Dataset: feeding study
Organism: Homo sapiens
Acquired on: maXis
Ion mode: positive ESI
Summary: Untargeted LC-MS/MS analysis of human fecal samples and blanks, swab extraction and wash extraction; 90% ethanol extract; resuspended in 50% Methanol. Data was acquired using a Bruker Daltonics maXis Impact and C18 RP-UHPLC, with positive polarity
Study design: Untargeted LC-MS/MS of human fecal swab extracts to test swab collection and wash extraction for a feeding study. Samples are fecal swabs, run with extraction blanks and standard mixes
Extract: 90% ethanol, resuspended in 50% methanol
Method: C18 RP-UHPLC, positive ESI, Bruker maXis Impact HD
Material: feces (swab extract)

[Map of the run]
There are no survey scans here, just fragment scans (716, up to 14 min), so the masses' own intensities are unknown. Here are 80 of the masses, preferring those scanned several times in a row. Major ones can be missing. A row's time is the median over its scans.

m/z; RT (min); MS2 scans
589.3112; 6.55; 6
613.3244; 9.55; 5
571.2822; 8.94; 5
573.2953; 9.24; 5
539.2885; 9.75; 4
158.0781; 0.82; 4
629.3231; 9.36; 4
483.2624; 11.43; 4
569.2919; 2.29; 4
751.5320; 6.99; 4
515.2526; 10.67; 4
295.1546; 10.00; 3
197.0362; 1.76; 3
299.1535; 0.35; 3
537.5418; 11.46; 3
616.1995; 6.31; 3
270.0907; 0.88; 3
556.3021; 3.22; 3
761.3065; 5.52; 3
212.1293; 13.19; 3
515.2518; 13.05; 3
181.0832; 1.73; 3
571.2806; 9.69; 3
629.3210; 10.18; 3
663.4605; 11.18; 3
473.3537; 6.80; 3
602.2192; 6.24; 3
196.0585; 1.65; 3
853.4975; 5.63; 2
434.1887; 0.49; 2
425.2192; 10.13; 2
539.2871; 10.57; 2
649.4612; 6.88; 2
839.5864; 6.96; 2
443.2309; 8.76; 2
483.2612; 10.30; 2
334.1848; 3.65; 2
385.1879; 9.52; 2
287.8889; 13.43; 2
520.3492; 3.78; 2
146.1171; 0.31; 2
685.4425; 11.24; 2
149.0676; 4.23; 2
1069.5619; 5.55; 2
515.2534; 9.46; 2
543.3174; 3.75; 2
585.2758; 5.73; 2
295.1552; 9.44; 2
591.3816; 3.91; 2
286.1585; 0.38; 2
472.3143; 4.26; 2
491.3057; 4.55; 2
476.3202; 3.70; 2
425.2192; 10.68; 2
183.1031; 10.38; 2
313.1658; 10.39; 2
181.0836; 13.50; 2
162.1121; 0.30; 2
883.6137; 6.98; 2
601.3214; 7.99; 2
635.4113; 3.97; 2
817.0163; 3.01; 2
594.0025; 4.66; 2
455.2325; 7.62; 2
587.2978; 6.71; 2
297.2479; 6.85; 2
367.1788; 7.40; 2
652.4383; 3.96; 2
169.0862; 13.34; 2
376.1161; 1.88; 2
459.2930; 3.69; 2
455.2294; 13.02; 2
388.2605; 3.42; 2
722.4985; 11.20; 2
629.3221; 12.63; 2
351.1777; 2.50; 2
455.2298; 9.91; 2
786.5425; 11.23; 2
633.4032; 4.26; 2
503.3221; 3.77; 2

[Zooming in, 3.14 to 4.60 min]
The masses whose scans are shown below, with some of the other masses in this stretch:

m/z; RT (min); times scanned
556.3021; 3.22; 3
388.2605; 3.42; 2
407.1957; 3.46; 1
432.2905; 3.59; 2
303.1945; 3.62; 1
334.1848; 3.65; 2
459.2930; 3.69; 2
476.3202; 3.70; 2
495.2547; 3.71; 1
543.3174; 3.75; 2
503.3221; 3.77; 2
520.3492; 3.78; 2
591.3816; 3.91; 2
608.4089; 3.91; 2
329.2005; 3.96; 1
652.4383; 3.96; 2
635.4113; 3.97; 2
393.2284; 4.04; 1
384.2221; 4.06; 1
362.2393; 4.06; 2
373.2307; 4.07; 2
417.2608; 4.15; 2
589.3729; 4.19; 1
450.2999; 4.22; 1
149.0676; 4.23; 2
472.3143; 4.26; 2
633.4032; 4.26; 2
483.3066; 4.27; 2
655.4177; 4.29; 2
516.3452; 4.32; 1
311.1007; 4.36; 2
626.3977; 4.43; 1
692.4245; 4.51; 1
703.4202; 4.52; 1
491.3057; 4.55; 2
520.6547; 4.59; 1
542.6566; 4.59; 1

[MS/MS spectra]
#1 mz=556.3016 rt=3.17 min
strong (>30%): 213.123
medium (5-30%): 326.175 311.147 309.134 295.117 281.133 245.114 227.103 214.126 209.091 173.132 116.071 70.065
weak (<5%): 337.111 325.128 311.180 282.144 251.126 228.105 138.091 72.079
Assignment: C25H42N5O9+; most likely C25H41N5O9 as [M+H]+. No structure assigned. (p = 0.95).
Structure candidates for C25H41N5O9 [M+H]+, most likely first: CC(=O)NC(C(=O)NC(C(=O)NC(C(=O)N1CCCC1C(=O)N1CCCC1C(=O)O)C(C)C)C(C)O)C(C)O (in silico) (21%); other (79%)
Peak formulas, by exact mass: 70.065 C4H8N+; 72.079 C4H10N+; 116.071 C5H10NO2+; 138.091 C8H12NO+; 173.132 C13H17+; 209.091 C10H13N2O3+; 213.123 C10H17N2O3+; 227.103 C10H15N2O4+; 245.114 C10H17N2O5+; 282.144 C13H20N3O4+; 309.134 C16H21O6+; 311.180 C12H27N2O7+; 325.128 C16H21O7+

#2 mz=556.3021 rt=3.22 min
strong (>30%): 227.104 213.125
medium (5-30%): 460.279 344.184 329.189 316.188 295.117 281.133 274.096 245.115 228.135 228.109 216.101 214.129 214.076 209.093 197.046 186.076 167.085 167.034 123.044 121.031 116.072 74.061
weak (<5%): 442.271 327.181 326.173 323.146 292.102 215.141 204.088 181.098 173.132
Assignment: C25H42N5O9+; most likely C25H41N5O9 as [M+H]+. No structure assigned. A better scan would help confirm this. (p = 0.89).
Structure candidates for C25H41N5O9 [M+H]+, most likely first: CC(=O)NC(C(=O)NC(C(=O)NC(C(=O)N1CCCC1C(=O)N1CCCC1C(=O)O)C(C)C)C(C)O)C(C)O (in silico) (17%); other (83%)
Peak formulas, by exact mass: 74.061 C3H8NO+; 123.044 C7H7O2+; 167.085 C13H11+; 173.132 C13H17+; 181.098 C9H13N2O2+; 209.093 C10H13N2O3+; 213.125 C10H17N2O3+; 216.101 C13H14NO2+; 228.135 C10H18N3O3+; 327.181 C17H27O6+; 460.279 C20H38N5O7+ (C5H4O2 lost)

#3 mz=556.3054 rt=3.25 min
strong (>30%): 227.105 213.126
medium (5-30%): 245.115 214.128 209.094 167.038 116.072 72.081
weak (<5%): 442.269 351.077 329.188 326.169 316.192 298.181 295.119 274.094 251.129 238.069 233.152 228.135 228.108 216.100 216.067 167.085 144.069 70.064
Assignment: C24H42N7O8+; most likely C24H41N7O8 as [M+H]+. No structure assigned. A better scan would help confirm this. (p = 0.81).
Peak formulas, by exact mass: 72.081 C4H10N+; 213.126 C15H17O+; 228.135 C10H18N3O3+

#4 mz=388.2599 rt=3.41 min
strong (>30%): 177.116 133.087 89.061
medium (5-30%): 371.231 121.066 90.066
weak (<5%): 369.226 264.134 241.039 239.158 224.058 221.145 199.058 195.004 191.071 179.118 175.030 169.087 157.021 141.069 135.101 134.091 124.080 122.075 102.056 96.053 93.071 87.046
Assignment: Tentative composition C17H34N5O5+. The call may need more than this one scan. (p = 0.56).
Peak formulas, by exact mass: 121.066 C8H9O+; 169.087 C9H13O3+; 371.231 C17H31N4O5+ (NH3 lost)

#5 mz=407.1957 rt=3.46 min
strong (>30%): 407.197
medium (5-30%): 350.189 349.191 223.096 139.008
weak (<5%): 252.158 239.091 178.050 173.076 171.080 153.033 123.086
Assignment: Formula candidates: C16H31N4O6S+, score 0.11.

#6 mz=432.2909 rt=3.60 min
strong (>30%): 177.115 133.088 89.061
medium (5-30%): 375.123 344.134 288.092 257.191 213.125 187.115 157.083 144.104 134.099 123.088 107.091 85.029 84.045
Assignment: Low-mass fragments fit 89.061 C4H9O2+, 85.029 C4H5O2+, 84.045 C4H6NO+. Commonly read as 89.061 (polyethylene glycol unit), though other structures fit.

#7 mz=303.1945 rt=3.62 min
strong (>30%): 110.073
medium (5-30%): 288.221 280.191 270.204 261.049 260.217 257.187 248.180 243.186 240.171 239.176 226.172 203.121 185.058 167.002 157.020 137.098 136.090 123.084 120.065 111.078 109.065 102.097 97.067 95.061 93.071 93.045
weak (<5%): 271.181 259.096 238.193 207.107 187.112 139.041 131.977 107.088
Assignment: Losses from the precursor: CH2O2 to 257.187, CH2O2 + H2O to 239.176. Low-mass fragments fit 95.061 C5H7N2+, 93.071 C7H9+.

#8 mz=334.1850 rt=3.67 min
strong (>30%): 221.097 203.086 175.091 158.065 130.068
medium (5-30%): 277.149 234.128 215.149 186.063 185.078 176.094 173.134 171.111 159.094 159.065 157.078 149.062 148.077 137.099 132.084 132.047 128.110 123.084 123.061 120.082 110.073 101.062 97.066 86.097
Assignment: Tentative composition C15H28NO7+. The call may need more than this one scan. Some main peaks are unassigned, so the spectrum may be mixed.

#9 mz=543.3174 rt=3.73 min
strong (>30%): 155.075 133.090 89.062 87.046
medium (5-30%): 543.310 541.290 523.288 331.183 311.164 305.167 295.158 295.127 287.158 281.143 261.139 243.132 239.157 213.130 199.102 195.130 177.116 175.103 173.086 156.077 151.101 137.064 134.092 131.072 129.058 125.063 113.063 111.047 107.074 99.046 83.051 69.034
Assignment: Tentative composition C29H43N4O6+. This ion alone may not settle the call. Some main peaks are unassigned, so the spectrum may be mixed.

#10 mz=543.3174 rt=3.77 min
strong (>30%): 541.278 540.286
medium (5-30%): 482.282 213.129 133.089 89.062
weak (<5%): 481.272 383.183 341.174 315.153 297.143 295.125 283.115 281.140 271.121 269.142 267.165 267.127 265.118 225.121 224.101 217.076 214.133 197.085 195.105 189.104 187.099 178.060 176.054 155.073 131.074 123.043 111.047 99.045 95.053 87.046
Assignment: Tentative composition C29H43N4O6+. This ion alone may not settle the call. Some main peaks are unassigned, so the spectrum may be mixed.

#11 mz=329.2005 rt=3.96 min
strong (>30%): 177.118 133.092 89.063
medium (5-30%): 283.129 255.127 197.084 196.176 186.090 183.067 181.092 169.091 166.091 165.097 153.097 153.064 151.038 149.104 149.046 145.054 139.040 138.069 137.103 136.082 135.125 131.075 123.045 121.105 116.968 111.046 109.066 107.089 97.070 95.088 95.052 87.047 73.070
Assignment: Low-mass fragments fit 111.046 C6H7O2+, 109.066 C7H9O+.

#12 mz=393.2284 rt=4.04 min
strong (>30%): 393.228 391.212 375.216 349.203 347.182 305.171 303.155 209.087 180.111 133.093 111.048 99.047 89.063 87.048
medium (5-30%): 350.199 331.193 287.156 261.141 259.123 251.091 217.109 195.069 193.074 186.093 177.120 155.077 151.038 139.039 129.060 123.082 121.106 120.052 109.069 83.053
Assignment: Losses from the precursor: H2O to 375.216. Low-mass fragments fit 123.082 C8H11O+.

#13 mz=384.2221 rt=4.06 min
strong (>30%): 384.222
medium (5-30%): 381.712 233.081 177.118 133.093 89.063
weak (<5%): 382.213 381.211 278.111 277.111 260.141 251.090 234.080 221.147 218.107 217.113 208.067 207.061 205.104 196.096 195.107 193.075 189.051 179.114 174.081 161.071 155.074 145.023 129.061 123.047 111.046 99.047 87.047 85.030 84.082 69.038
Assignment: Low-mass fragments fit 85.030 C4H5O2+, 84.082 C5H10N+.

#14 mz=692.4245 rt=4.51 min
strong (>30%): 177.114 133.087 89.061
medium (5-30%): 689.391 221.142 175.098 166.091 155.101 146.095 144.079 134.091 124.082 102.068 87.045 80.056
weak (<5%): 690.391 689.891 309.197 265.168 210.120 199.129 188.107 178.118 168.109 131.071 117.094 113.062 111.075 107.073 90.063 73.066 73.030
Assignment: Low-mass fragments fit 89.061 C4H9O2+, 87.045 C4H7O2+. Commonly read as 89.061 (polyethylene glycol unit), though other structures fit.

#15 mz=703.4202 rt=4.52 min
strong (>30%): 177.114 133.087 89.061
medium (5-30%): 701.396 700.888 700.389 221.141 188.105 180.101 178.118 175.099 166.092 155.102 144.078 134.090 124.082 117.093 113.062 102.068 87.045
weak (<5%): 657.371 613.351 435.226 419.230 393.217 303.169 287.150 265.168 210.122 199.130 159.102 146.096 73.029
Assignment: Low-mass fragments fit 89.061 C4H9O2+, 87.045 C4H7O2+. Commonly read as 89.061 (polyethylene glycol unit), though other structures fit.

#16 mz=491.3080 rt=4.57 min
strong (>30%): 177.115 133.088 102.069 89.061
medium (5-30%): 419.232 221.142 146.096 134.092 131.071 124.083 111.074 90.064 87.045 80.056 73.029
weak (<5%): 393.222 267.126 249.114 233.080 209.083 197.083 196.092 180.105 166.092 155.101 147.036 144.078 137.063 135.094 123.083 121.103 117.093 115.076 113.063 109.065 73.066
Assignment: Low-mass fragments fit 89.061 C4H9O2+, 87.045 C4H7O2+, 73.029 C3H5O2+. Commonly read as 89.061 (polyethylene glycol unit), though other structures fit.

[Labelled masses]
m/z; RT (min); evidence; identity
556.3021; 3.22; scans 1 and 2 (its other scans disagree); probably C25H41N5O9 [M+H]+
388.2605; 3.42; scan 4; tentatively C17H34N5O5+
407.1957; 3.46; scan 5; unassigned
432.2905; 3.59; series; probably a PEG-type polymer or detergent, in a series with steps of C2H4O
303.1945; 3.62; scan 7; unassigned
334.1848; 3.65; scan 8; tentatively C15H28NO7+ (the spectrum may be mixed)
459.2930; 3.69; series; probably a PEG-type polymer or detergent, in a series with steps of C2H4O
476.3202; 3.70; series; probably a PEG-type polymer or detergent, in a series with steps of C2H4O
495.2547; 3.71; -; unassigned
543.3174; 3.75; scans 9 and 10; tentatively C29H43N4O6+ (the spectrum may be mixed)
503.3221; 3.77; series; probably a PEG-type polymer or detergent, in a series with steps of C2H4O
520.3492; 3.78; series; probably a PEG-type polymer or detergent, in a series with steps of C2H4O
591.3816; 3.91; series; probably a PEG-type polymer or detergent, in a series with steps of C2H4O
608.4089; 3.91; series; probably a PEG-type polymer or detergent, in a series with steps of C2H4O
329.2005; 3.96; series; probably a PEG-type polymer or detergent, in a series with steps of C2H4O
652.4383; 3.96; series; probably a PEG-type polymer or detergent, in a series with steps of C2H4O
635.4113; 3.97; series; probably a PEG-type polymer or detergent, in a series with steps of C2H4O
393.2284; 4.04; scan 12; unassigned
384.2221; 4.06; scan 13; unassigned
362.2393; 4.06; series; probably a PEG-type polymer or detergent, in a series with steps of C2H4O
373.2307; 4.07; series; probably a PEG-type polymer or detergent, in a series with steps of C2H4O
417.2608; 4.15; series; probably a PEG-type polymer or detergent, in a series with steps of C2H4O
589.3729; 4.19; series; probably a PEG-type polymer or detergent, in a series with steps of C2H4O
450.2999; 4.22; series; probably a PEG-type polymer or detergent, in a series with steps of C2H4O
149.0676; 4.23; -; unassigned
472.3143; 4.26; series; probably a PEG-type polymer or detergent, in a series with steps of C2H4O
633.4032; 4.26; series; probably a PEG-type polymer or detergent, in a series with steps of C2H4O
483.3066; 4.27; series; probably a PEG-type polymer or detergent, in a series with steps of C2H4O
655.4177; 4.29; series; probably a PEG-type polymer or detergent, in a series with steps of C2H4O
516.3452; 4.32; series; probably a PEG-type polymer or detergent, in a series with steps of C2H4O
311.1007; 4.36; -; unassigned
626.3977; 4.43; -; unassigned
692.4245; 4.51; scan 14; unassigned
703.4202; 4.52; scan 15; unassigned
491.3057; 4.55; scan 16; unassigned
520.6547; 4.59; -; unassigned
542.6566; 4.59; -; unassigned